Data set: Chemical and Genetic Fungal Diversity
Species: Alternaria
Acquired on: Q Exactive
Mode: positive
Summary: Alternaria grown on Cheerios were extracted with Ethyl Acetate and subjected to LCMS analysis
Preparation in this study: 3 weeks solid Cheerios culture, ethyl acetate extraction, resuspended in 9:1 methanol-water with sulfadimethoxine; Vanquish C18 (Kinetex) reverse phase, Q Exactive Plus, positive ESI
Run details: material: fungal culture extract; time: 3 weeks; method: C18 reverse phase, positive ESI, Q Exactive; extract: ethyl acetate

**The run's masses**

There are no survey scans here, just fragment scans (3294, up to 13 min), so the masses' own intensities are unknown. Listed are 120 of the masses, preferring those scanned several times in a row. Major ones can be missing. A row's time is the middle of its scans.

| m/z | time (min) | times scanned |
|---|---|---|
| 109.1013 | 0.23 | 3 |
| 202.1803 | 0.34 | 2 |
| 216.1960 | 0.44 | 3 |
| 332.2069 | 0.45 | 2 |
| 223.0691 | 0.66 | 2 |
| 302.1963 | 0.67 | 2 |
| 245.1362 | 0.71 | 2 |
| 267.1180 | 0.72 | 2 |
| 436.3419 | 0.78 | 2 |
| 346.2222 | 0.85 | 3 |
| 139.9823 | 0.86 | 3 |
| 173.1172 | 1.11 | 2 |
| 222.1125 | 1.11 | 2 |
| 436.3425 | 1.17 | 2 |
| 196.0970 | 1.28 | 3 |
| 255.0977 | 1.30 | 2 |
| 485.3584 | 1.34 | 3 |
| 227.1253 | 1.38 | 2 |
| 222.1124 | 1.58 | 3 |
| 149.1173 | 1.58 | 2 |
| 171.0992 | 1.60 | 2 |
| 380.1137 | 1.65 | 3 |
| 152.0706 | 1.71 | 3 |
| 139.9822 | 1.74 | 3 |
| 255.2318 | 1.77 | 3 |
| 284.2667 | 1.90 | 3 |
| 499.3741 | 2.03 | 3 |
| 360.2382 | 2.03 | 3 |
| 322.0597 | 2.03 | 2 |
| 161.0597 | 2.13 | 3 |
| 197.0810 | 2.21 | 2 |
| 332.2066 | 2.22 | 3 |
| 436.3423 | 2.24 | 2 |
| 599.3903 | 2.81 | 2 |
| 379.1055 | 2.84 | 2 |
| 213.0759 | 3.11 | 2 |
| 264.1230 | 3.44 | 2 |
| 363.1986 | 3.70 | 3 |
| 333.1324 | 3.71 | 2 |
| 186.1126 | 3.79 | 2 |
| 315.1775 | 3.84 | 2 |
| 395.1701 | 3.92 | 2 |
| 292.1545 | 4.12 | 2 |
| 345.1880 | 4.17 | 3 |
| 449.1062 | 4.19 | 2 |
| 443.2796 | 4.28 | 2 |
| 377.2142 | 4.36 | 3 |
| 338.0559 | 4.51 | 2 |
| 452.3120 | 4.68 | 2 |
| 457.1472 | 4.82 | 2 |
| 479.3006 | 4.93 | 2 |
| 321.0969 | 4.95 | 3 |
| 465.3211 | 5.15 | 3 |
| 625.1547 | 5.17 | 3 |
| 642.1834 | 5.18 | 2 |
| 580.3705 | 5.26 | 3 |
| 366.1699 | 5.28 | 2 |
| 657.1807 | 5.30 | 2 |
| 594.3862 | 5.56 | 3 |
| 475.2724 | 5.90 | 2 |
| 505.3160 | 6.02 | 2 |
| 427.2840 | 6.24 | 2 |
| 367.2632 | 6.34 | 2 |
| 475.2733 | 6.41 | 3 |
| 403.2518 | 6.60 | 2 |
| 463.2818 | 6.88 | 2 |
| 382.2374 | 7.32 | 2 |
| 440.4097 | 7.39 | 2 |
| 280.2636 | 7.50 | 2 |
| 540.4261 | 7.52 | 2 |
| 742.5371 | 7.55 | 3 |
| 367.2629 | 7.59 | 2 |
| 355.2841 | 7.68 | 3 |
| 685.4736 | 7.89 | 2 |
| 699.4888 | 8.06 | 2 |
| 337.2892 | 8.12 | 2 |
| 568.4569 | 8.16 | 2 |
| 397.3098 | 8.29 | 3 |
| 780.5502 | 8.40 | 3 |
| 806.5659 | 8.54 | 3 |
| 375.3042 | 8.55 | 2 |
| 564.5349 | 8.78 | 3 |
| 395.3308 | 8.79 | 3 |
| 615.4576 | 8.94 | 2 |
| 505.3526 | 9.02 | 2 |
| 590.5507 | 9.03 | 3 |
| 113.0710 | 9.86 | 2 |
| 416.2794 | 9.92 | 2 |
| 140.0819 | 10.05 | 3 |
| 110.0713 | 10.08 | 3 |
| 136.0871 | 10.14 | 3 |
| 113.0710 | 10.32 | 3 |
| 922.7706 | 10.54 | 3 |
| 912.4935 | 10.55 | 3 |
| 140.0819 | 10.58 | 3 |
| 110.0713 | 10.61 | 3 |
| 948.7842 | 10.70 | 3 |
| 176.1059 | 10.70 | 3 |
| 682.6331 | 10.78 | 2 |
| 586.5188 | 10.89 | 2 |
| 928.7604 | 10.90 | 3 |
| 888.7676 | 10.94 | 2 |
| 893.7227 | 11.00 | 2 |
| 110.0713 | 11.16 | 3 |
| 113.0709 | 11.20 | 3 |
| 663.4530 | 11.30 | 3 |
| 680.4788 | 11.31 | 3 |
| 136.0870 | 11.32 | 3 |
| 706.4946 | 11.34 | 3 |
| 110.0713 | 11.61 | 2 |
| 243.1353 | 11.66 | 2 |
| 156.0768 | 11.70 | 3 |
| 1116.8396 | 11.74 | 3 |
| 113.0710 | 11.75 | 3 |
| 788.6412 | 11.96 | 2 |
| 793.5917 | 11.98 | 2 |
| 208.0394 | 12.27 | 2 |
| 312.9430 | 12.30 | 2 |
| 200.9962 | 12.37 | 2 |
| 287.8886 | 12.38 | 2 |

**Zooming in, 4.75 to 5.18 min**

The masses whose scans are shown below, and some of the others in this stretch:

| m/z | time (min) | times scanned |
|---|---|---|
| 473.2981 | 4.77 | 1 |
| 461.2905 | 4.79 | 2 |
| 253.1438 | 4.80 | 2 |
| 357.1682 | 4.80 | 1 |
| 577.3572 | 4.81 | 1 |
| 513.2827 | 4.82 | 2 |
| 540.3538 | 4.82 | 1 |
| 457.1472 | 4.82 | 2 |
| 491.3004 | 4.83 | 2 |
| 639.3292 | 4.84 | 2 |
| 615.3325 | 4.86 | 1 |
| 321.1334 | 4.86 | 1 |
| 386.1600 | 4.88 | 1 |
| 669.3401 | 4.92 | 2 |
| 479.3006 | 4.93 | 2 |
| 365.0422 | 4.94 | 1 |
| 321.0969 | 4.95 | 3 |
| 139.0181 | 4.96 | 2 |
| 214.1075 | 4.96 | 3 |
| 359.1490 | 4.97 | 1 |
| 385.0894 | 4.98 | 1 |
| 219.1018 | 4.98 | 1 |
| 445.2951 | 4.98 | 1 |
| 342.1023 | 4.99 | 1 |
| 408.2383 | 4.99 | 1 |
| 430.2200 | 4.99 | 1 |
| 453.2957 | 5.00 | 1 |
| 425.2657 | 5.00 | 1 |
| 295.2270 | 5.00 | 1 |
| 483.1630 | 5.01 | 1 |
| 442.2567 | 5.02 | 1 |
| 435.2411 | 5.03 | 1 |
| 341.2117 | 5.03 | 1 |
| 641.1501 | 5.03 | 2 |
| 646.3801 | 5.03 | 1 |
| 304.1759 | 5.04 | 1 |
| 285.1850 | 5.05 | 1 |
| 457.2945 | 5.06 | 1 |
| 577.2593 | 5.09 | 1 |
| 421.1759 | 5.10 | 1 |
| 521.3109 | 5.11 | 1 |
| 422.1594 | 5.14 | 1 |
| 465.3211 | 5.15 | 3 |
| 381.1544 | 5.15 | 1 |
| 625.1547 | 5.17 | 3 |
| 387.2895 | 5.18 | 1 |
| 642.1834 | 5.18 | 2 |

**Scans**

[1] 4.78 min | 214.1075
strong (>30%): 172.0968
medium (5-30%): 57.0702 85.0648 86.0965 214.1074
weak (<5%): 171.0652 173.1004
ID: Ion formula C10H16NO4+; adduct and structure open.
Peak assignments:
- 57.0702 C4H9+ (loss of C6H7NO4)
- 85.0648 C5H9O+ (loss of C5H7NO3)
- 86.0965 C5H12N+ (loss of C5H4O4)
- 172.0968 C8H14NO3+ (loss of C2H2O)
- 214.1074 C10H16NO4+ precursor

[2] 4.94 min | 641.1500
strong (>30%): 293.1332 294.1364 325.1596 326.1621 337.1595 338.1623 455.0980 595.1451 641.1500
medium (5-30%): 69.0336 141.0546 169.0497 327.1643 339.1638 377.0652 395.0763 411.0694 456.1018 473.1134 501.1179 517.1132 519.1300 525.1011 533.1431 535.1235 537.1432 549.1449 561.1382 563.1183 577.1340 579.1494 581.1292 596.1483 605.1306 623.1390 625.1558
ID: Ion formula probably C31H29O15+.
Peak assignments:
- 69.0336 C4H5O+
- 141.0546 C7H9O3+
- 169.0497 C8H9O4+
- 293.1332 C23H17+
- 325.1596 C24H21O+
- 337.1595 C25H21O+
- 377.0652 C21H13O7+
- 395.0763 C21H15O8+
- 455.0980 C23H19O10+ (loss of C8H10O5)
- 501.1179 C28H21O9+ (loss of C3H8O6)
- 517.1132 C28H21O10+ (loss of C3H8O5)
- 519.1300 C28H23O10+ (loss of C3H6O5)
- 525.1011 C26H21O12+ (loss of C5H8O3)
- 533.1431 C29H25O10+ (loss of C2H4O5)
- 535.1235 C28H23O11+ (loss of C3H6O4)
- 561.1382 C30H25O11+ (loss of CH4O4)
- 563.1183 C29H23O12+ (loss of C2H6O3)
- 577.1340 C30H25O12+ (loss of CH2O2 + H2O)
- 579.1494 C30H27O12+ (loss of CH2O3)
- 581.1292 C29H25O13+ (loss of C2H4O2)
- 595.1451 C30H27O13+ (loss of CH2O2)
- 605.1306 C31H25O13+ (loss of 2 H2O)
- 623.1390 C31H27O14+ (loss of H2O)
- 641.1500 C31H29O15+ precursor

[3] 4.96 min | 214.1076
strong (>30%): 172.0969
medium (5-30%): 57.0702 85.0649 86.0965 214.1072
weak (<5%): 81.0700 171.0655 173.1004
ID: Ion formula C10H16NO4+; adduct and structure open.
Peak assignments:
- 57.0702 C4H9+ (loss of C6H7NO4)
- 85.0649 C5H9O+ (loss of C5H7NO3)
- 86.0965 C5H12N+ (loss of C5H4O4)
- 172.0969 C8H14NO3+ (loss of C2H2O)
- 214.1072 C10H16NO4+ precursor

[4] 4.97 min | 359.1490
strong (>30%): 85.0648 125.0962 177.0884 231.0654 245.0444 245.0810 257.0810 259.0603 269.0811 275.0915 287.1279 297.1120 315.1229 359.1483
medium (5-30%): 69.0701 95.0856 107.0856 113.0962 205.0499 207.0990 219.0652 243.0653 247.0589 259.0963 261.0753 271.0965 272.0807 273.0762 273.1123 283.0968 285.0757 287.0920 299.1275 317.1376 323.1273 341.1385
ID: C20H23O6+; most likely C20H22O6 as [M+H]+. No structure assigned.
Peak assignments:
- 69.0701 C5H9+
- 85.0648 C5H9O+
- 95.0856 C7H11+
- 107.0856 C8H11+
- 113.0962 C7H13O+
- 125.0962 C8H13O+
- 205.0499 C11H9O4+ (loss of C9H14O2)
- 219.0652 C12H11O4+ (loss of C8H12O2)
- 231.0654 C13H11O4+ (loss of C7H12O2)
- 243.0653 C14H11O4+ (loss of C6H12O2)
- 245.0444 C13H9O5+ (loss of C7H14O)
- 245.0810 C14H13O4+ (loss of C6H10O2)
- 257.0810 C15H13O4+ (loss of C5H10O2)
- 259.0603 C14H11O5+ (loss of C6H12O)
- 259.0963 C15H15O4+ (loss of C5H8O2)
- 261.0753 C14H13O5+ (loss of C6H10O)
- 269.0811 C16H13O4+ (loss of C4H10O2)
- 271.0965 C16H15O4+ (loss of C4H8O2)
- 273.0762 C15H13O5+ (loss of C5H10O)
- 273.1123 C16H17O4+ (loss of C4H6O2)
- 275.0915 C15H15O5+ (loss of C5H8O)
- 283.0968 C17H15O4+ (loss of C3H8O2)
- 285.0757 C16H13O5+ (loss of C4H10O)
- 287.0920 C16H15O5+ (loss of C4H8O)
- 287.1279 C17H19O4+ (loss of C3H4O2)
- 297.1120 C18H17O4+ (loss of C2H6O2)
- 299.1275 C18H19O4+ (loss of C2H4O2)
- 315.1229 C18H19O5+ (loss of C2H4O)
- 317.1376 C18H21O5+ (loss of C2H2O)
- 323.1273 C20H19O4+ (loss of 2 H2O)
- 341.1385 C20H21O5+ (loss of H2O)
- 359.1483 C20H23O6+ precursor

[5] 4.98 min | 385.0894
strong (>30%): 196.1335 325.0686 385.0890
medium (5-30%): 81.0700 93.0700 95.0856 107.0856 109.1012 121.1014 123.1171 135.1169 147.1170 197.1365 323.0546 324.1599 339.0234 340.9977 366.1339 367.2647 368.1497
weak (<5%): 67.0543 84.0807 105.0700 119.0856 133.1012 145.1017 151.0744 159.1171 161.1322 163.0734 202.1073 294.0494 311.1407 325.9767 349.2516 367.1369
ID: Neutral losses: C2H4O2 to 325.0686. Small ions: 161.1322 C12H17+, 159.1171 C12H15+, 147.1170 C11H15+, 145.1017 C11H13+, 135.1169 C10H15+, 133.1012 C10H13+, 123.1171 C9H15+, 121.1014 C9H13+, 119.0856 C9H11+, 109.1012 C8H13+, 107.0856 C8H11+, 105.0700 C8H9+, 95.0856 C7H11+, 93.0700 C7H9+, 84.0807 C5H10N+, 81.0700 C6H9+, 67.0543 C5H7+.

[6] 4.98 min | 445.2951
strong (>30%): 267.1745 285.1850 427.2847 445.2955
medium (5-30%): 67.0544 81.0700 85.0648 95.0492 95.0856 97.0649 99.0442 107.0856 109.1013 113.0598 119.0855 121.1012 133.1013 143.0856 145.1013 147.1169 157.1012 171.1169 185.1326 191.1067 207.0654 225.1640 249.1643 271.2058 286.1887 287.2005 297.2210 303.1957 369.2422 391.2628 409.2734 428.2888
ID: Ion formula C27H41O5+; adduct and structure open. Class: Steroids and steroid derivatives.
Peak assignments:
- 67.0544 C5H7+
- 81.0700 C6H9+
- 85.0648 C5H9O+
- 95.0492 C6H7O+
- 95.0856 C7H11+
- 97.0649 C6H9O+
- 99.0442 C5H7O2+
- 107.0856 C8H11+
- 109.1013 C8H13+
- 113.0598 C6H9O2+
- 119.0855 C9H11+
- 121.1012 C9H13+
- 133.1013 C10H13+
- 143.0856 C11H11+
- 145.1013 C11H13+
- 147.1169 C11H15+
- 157.1012 C12H13+
- 171.1169 C13H15+
- 185.1326 C14H17+
- 191.1067 C12H15O2+
- 207.0654 C11H11O4+
- 225.1640 C17H21+
- 267.1745 C19H23O+ (loss of C8H18O4)
- 271.2058 C19H27O+ (loss of C8H14O4)
- 285.1850 C19H25O2+ (loss of C8H16O3)
- 287.2005 C19H27O2+ (loss of C8H14O3)
- 297.2210 C21H29O+ (loss of C6H12O4)
- 303.1957 C19H27O3+ (loss of C8H14O2)
- 369.2422 C24H33O3+ (loss of C3H8O2)
- 391.2628 C27H35O2+ (loss of 3 H2O)
- 409.2734 C27H37O3+ (loss of 2 H2O)
- 427.2847 C27H39O4+ (loss of H2O)
- 445.2955 C27H41O5+ precursor

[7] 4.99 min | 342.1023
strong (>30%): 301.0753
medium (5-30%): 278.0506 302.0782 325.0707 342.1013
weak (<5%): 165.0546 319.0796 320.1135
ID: Candidate ion formulas, none certain: C17H22Cl2NO2+ 0.49.

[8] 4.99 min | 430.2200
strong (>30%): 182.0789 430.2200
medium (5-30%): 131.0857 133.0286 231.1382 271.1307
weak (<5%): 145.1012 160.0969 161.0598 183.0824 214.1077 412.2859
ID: [M+Na]+ of C22H33NO6; a weak lead is Berkedrimane B, CC(=O)NC(C(=O)OC1CCC(C)(C)C2CC=C3C(=O)OCC3(O)C12C)C(C)C or something close to it.
Chance of each structure for C22H33NO6 [M+Na]+:
- Berkedrimane B, CC(=O)NC(C(=O)OC1CCC(C)(C)C2CC=C3C(=O)OCC3(O)C12C)C(C)C: 0.47
- Minioluteumide E, CC(=O)NC(C(=O)OC1CC2C(C)(C)CCC(O)C2(C)C2=C1C(=O)OC2)C(C)C: 0.10
- Minioluteumide D, CC(=O)NC(C(=O)OC1CCC(C)(C)C2CC(O)C3=C(COC3=O)C12C)C(C)C: 0.05
- none of these: 0.38
Peak assignments:
- 131.0857 C10H11+
- 133.0286 C8H5O2+
- 145.1012 C11H13+
- 160.0969 C7H14NO3+
- 182.0789 C7H13NNaO3+
- 214.1077 C10H16NO4+
- 231.1382 C15H19O2+ (loss of C7H14NNaO4)
- 271.1307 C15H20NaO3+ (loss of C7H13NO3)
- 430.2200 C22H33NNaO6+ precursor

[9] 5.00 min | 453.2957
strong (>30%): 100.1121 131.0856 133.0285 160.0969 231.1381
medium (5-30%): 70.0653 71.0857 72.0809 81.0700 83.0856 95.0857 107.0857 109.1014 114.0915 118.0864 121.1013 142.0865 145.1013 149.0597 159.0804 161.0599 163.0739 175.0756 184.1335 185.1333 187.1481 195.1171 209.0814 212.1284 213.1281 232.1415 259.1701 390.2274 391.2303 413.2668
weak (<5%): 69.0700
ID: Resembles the [M+NH4]+ spectrum of Berkedrimane B (CC(=O)NC(C(=O)OC1CCC(C)(C)C2CC=C3C(=O)OCC3(O)C12C)C(C)C, m/z 425.2646); the precursor differs by +C2H4. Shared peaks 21, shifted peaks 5. Formula C24H37NO6, [M+NH4]+. The formula is firmer than the structure.
Peak assignments:
- 69.0700 C5H9+
- 72.0809 C4H10N+
- 83.0856 C6H11+
- 100.1121 C6H14N+
- 107.0857 C8H11+
- 114.0915 C6H12NO+
- 118.0864 C5H12NO2+
- 131.0856 C10H11+
- 133.0285 C8H5O2+
- 142.0865 C7H12NO2+
- 145.1013 C11H13+
- 149.0597 C9H9O2+
- 159.0804 C11H11O+
- 160.0969 C7H14NO3+
- 161.0599 C10H9O2+
- 175.0756 C11H11O2+
- 185.1333 C14H17+
- 187.1481 C14H19+
- 195.1171 C15H15+
- 213.1281 C15H17O+
- 231.1381 C15H19O2+
- 259.1701 C17H23O2+ (loss of C7H18N2O4)
- 390.2274 C22H32NO5+

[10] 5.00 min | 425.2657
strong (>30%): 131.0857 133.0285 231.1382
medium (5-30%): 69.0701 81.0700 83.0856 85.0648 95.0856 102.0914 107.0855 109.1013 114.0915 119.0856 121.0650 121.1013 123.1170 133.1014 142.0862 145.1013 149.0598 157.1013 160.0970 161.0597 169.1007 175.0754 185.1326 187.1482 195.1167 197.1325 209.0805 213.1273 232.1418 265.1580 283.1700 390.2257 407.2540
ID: Appears at about the same time as scan 8, and the two masses fit one molecule, C22H33NO6, as [M+Na]+ there and [M+NH4]+ here. Going by this scan only: Candidate ion formulas, none certain: C22H37N2O6+ 0.60. The first would be C22H36N2O6 as [M+H]+. Assuming C22H37N2O6+: fragment formulas: 407.2540 C22H35N2O5+, 283.1700 C19H23O2+, 265.1580 C19H21O+, 231.1382 C15H19O2+, 213.1273 C15H17O+, 209.0805 C11H13O4+, 197.1325 C15H17+, 195.1167 C15H15+, 187.1482 C14H19+, 185.1326 C14H17+, 175.0754 C11H11O2+, 169.1007 C13H13+, 161.0597 C10H9O2+, 160.0970 C7H14NO3+, 157.1013 C12H13+, 149.0598 C9H9O2+, 145.1013 C11H13+, 142.0862 C7H12NO2+, 133.1014 C10H13+, 133.0285 C8H5O2+, 131.0857 C10H11+, 123.1170 C9H15+, 121.1013 C9H13+, 121.0650 C8H9O+, 119.0856 C9H11+, 114.0915 C6H12NO+, 109.1013 C8H13+, 107.0855 C8H11+, 102.0914 C5H12NO+, 95.0856 C7H11+, 85.0648 C5H9O+, 83.0856 C6H11+, 81.0700 C6H9+, 69.0701 C5H9+. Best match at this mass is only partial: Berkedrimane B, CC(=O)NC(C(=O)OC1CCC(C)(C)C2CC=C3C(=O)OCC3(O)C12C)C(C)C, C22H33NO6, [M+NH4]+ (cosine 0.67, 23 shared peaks).

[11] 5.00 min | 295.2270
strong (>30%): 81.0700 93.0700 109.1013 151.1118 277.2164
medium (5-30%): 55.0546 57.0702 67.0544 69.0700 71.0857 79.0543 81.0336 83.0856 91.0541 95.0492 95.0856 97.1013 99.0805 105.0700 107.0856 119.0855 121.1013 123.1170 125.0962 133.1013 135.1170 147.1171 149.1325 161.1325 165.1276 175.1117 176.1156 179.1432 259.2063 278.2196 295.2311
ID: Ion formula C18H31O3+; adduct and structure open. Class: Fatty Acyls.
Peak assignments:
- 55.0546 C4H7+
- 57.0702 C4H9+
- 67.0544 C5H7+
- 69.0700 C5H9+
- 71.0857 C5H11+
- 79.0543 C6H7+
- 81.0336 C5H5O+
- 81.0700 C6H9+
- 83.0856 C6H11+
- 91.0541 C7H7+
- 93.0700 C7H9+
- 95.0492 C6H7O+
- 95.0856 C7H11+
- 97.1013 C7H13+ (loss of C11H18O3)
- 99.0805 C6H11O+ (loss of C12H20O2)
- 105.0700 C8H9+ (loss of C10H22O3)
- 107.0856 C8H11+ (loss of C10H20O3)
- 109.1013 C8H13+ (loss of C10H18O3)
- 119.0855 C9H11+ (loss of C9H20O3)
- 121.1013 C9H13+ (loss of C9H18O3)
- 123.1170 C9H15+ (loss of C9H16O3)
- 125.0962 C8H13O+ (loss of C10H18O2)
- 133.1013 C10H13+ (loss of C8H18O3)
- 135.1170 C10H15+ (loss of C8H16O3)
- 147.1171 C11H15+ (loss of C7H16O3)
- 149.1325 C11H17+ (loss of C7H14O3)
- 151.1118 C10H15O+ (loss of C8H16O2)
- 161.1325 C12H17+ (loss of C6H14O3)
- 165.1276 C11H17O+ (loss of C7H14O2)
- 179.1432 C12H19O+ (loss of C6H12O2)
- 259.2063 C18H27O+ (loss of 2 H2O)
- 277.2164 C18H29O2+ (loss of H2O)

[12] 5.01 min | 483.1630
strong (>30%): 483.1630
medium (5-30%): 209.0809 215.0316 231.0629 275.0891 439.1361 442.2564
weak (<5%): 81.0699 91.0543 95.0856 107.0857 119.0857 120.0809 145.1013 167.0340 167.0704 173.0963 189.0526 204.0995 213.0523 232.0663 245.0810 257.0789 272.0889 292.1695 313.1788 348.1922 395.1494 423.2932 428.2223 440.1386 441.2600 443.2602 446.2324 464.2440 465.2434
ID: C24H28NaO9+; most likely C24H28O9 as [M+Na]+. No structure assigned.
Peak assignments:
- 81.0699 C6H9+
- 91.0543 C7H7+
- 95.0856 C7H11+
- 107.0857 C8H11+
- 119.0857 C9H11+
- 145.1013 C11H13+
- 167.0340 C8H7O4+
- 167.0704 C9H11O3+
- 173.0963 C12H13O+
- 189.0526 C9H10NaO3+
- 209.0809 C11H13O4+
- 213.0523 C11H10NaO3+
- 215.0316 C10H8NaO4+
- 231.0629 C11H12NaO4+
- 245.0810 C14H13O4+
- 257.0789 C13H14NaO4+
- 275.0891 C13H16NaO5+
- 439.1361 C22H24NaO8+ (loss of C2H4O)
- 483.1630 C24H28NaO9+ precursor

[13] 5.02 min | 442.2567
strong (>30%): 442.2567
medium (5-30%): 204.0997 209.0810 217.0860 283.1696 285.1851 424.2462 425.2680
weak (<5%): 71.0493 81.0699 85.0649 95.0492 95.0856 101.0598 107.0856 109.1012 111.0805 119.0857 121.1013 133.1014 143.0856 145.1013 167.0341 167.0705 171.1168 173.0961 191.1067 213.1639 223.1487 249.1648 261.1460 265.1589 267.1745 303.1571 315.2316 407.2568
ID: Neutral losses: H2O to 424.2462. Small ions: 171.1168 C13H15+, 167.0705 C9H11O3+, 145.1013 C11H13+, 143.0856 C11H11+, 133.1014 C10H13+, 121.1013 C9H13+, 119.0857 C9H11+, 111.0805 C7H11O+, 109.1012 C8H13+, 107.0856 C8H11+, 101.0598 C5H9O2+, 95.0856 C7H11+, 95.0492 C6H7O+, 85.0649 C5H9O+, 81.0699 C6H9+, 71.0493 C4H7O+. Candidate ion formulas, none certain: C24H37NNaO5+ 0.12.

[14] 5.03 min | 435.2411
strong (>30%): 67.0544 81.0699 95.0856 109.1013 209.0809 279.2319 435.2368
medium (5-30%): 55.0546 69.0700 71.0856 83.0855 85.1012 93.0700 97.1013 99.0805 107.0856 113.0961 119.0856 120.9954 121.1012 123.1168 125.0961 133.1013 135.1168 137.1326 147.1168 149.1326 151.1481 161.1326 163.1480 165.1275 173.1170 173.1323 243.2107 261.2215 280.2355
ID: Small ions: 173.1323 C13H17+, 173.1170 C9H17O3+, 165.1275 C11H17O+, 163.1480 C12H19+, 161.1326 C12H17+, 151.1481 C11H19+, 149.1326 C11H17+, 147.1168 C11H15+, 137.1326 C10H17+, 135.1168 C10H15+, 133.1013 C10H13+, 125.0961 C8H13O+, 123.1168 C9H15+, 121.1012 C9H13+, 119.0856 C9H11+, 113.0961 C7H13O+, 109.1013 C8H13+, 107.0856 C8H11+, 99.0805 C6H11O+, 97.1013 C7H13+, 95.0856 C7H11+, 93.0700 C7H9+, 85.1012 C6H13+, 83.0855 C6H11+, 81.0699 C6H9+, 71.0856 C5H11+, 69.0700 C5H9+, 67.0544 C5H7+, 55.0546 C4H7+. Candidate ion formulas, none certain: C24H36ClN2O3+ 0.26.

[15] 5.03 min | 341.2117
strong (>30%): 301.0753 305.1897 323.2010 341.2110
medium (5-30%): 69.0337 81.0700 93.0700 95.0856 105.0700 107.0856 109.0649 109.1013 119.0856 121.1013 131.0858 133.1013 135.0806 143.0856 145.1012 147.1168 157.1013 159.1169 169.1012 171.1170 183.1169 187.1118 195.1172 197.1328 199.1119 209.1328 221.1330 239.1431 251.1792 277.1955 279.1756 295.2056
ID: Ion formula C22H29O3+; adduct and structure open.
Peak assignments:
- 69.0337 C4H5O+
- 81.0700 C6H9+
- 93.0700 C7H9+
- 95.0856 C7H11+
- 105.0700 C8H9+
- 107.0856 C8H11+
- 109.0649 C7H9O+
- 109.1013 C8H13+
- 119.0856 C9H11+
- 121.1013 C9H13+
- 131.0858 C10H11+
- 133.1013 C10H13+
- 135.0806 C9H11O+
- 143.0856 C11H11+ (loss of C11H18O3)
- 145.1012 C11H13+ (loss of C11H16O3)
- 147.1168 C11H15+ (loss of C11H14O3)
- 157.1013 C12H13+ (loss of C10H16O3)
- 159.1169 C12H15+ (loss of C10H14O3)
- 169.1012 C13H13+ (loss of C9H16O3)
- 171.1170 C13H15+ (loss of C9H14O3)
- 183.1169 C14H15+ (loss of C8H14O3)
- 187.1118 C13H15O+ (loss of C9H14O2)
- 195.1172 C15H15+ (loss of C7H14O3)
- 197.1328 C15H17+ (loss of C7H12O3)
- 199.1119 C14H15O+ (loss of C8H14O2)
- 209.1328 C16H17+ (loss of C6H12O3)
- 221.1330 C17H17+ (loss of C5H12O3)
- 239.1431 C17H19O+ (loss of C5H10O2)
- 251.1792 C19H23+ (loss of C3H6O3)
- 277.1955 C21H25+ (loss of CH2O2 + H2O)
- 295.2056 C21H27O+ (loss of CH2O2)
- 305.1897 C22H25O+ (loss of 2 H2O)
- 323.2010 C22H27O2+ (loss of H2O)
- 341.2110 C22H29O3+ precursor

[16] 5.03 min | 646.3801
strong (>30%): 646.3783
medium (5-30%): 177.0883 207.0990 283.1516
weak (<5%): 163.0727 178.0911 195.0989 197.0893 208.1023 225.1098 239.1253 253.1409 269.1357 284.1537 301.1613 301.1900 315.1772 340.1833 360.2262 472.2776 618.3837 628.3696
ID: Ion formula probably C31H53N5NaO8+. This scan alone may not settle the call.
Peak assignments:
- 163.0727 C8H12NaO2+
- 177.0883 C9H14NaO2+
- 195.0989 C9H16NaO3+
- 197.0893 C7H14N2NaO3+
- 207.0990 C10H16NaO3+
- 225.1098 C10H18NaO4+
- 239.1253 C11H20NaO4+
- 253.1409 C12H22NaO4+
- 269.1357 C12H22NaO5+
- 283.1516 C13H24NaO5+
- 360.2262 C18H31N3NaO3+
- 618.3837 C30H53N5NaO7+ (loss of CO)
- 628.3696 C31H51N5NaO7+ (loss of H2O)
- 646.3783 C31H53N5NaO8+ precursor

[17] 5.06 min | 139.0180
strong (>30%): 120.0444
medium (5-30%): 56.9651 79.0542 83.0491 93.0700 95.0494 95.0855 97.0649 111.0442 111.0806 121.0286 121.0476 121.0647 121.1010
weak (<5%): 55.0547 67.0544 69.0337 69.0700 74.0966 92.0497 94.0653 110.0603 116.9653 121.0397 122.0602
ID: Likely calcium adduct ion: CaC4H7N2O+. This scan alone may not settle the call.

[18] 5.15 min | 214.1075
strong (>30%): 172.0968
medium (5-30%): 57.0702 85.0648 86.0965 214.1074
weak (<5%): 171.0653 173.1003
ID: Ion formula C10H16NO4+; adduct and structure open.
Peak assignments:
- 57.0702 C4H9+ (loss of C6H7NO4)
- 85.0648 C5H9O+ (loss of C5H7NO3)
- 86.0965 C5H12N+ (loss of C5H4O4)
- 172.0968 C8H14NO3+ (loss of C2H2O)
- 214.1074 C10H16NO4+ precursor

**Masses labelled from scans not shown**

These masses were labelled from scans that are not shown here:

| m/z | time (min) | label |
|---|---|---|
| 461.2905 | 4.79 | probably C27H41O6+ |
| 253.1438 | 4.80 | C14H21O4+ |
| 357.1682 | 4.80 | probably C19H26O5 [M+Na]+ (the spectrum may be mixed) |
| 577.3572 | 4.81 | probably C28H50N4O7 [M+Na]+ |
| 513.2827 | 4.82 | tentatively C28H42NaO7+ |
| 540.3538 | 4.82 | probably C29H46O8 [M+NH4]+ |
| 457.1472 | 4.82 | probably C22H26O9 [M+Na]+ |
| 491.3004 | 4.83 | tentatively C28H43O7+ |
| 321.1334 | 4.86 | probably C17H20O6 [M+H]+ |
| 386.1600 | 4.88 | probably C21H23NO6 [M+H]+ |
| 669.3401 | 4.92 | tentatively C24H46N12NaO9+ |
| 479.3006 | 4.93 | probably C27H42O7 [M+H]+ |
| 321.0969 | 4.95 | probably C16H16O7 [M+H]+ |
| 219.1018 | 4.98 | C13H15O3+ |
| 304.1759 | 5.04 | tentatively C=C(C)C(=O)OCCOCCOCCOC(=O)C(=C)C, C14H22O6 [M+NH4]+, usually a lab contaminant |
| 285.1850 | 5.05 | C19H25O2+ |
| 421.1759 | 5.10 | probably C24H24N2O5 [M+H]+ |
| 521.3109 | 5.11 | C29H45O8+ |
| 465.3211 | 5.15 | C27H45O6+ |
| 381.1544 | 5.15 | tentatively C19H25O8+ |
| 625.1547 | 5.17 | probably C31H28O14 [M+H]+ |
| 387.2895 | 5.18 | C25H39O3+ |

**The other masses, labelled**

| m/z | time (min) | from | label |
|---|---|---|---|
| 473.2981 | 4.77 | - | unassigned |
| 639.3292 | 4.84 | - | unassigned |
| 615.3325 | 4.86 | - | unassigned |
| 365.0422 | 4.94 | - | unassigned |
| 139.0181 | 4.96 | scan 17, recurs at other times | probably a calcium adduct ion (perhaps background, or a peak's tail) |
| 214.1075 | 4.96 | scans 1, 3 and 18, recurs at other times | C10H16NO4+ (perhaps background, or a peak's tail) |
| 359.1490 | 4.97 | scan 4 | probably C20H22O6 [M+H]+ |
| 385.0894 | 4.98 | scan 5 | unassigned |
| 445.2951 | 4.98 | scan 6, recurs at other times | C27H41O5+ (perhaps background, or a peak's tail) |
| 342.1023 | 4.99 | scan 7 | unassigned |
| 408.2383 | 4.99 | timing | probably [M+H]+ of the molecule that gives 430.2200 (tentatively Berkedrimane B or an isomer) |
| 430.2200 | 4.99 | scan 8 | tentatively Berkedrimane B or an isomer, C22H33NO6 [M+Na]+ |
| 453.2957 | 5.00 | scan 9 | probably C24H37NO6 [M+NH4]+ |
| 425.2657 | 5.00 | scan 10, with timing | probably [M+NH4]+ of the molecule that gives 430.2200 (tentatively Berkedrimane B or an isomer) |
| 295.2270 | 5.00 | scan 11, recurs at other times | C18H31O3+ (perhaps background, or a peak's tail) |
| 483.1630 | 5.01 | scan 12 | probably C24H28O9 [M+Na]+ |
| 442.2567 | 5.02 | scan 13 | unassigned |
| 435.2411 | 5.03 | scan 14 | unassigned |
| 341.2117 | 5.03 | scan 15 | C22H29O3+ |
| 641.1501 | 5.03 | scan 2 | tentatively C31H29O15+ |
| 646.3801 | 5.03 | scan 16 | tentatively C31H53N5NaO8+ |
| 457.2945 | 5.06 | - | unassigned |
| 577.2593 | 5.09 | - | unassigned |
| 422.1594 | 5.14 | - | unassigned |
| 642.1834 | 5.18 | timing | probably [M+NH4]+ of the molecule that gives 625.1547 (C31H28O14) |

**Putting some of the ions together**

- At 4.99 min, 3 masses probably come from one molecule, tentatively Berkedrimane B or an isomer (C22H33NO6): 430.2200 [M+Na]+, 408.2383 [M+H]+ and 425.2657 [M+NH4]+.
- At 5.17 min, 2 masses probably come from one molecule, C31H28O14: 625.1547 [M+H]+ and 642.1834 [M+NH4]+.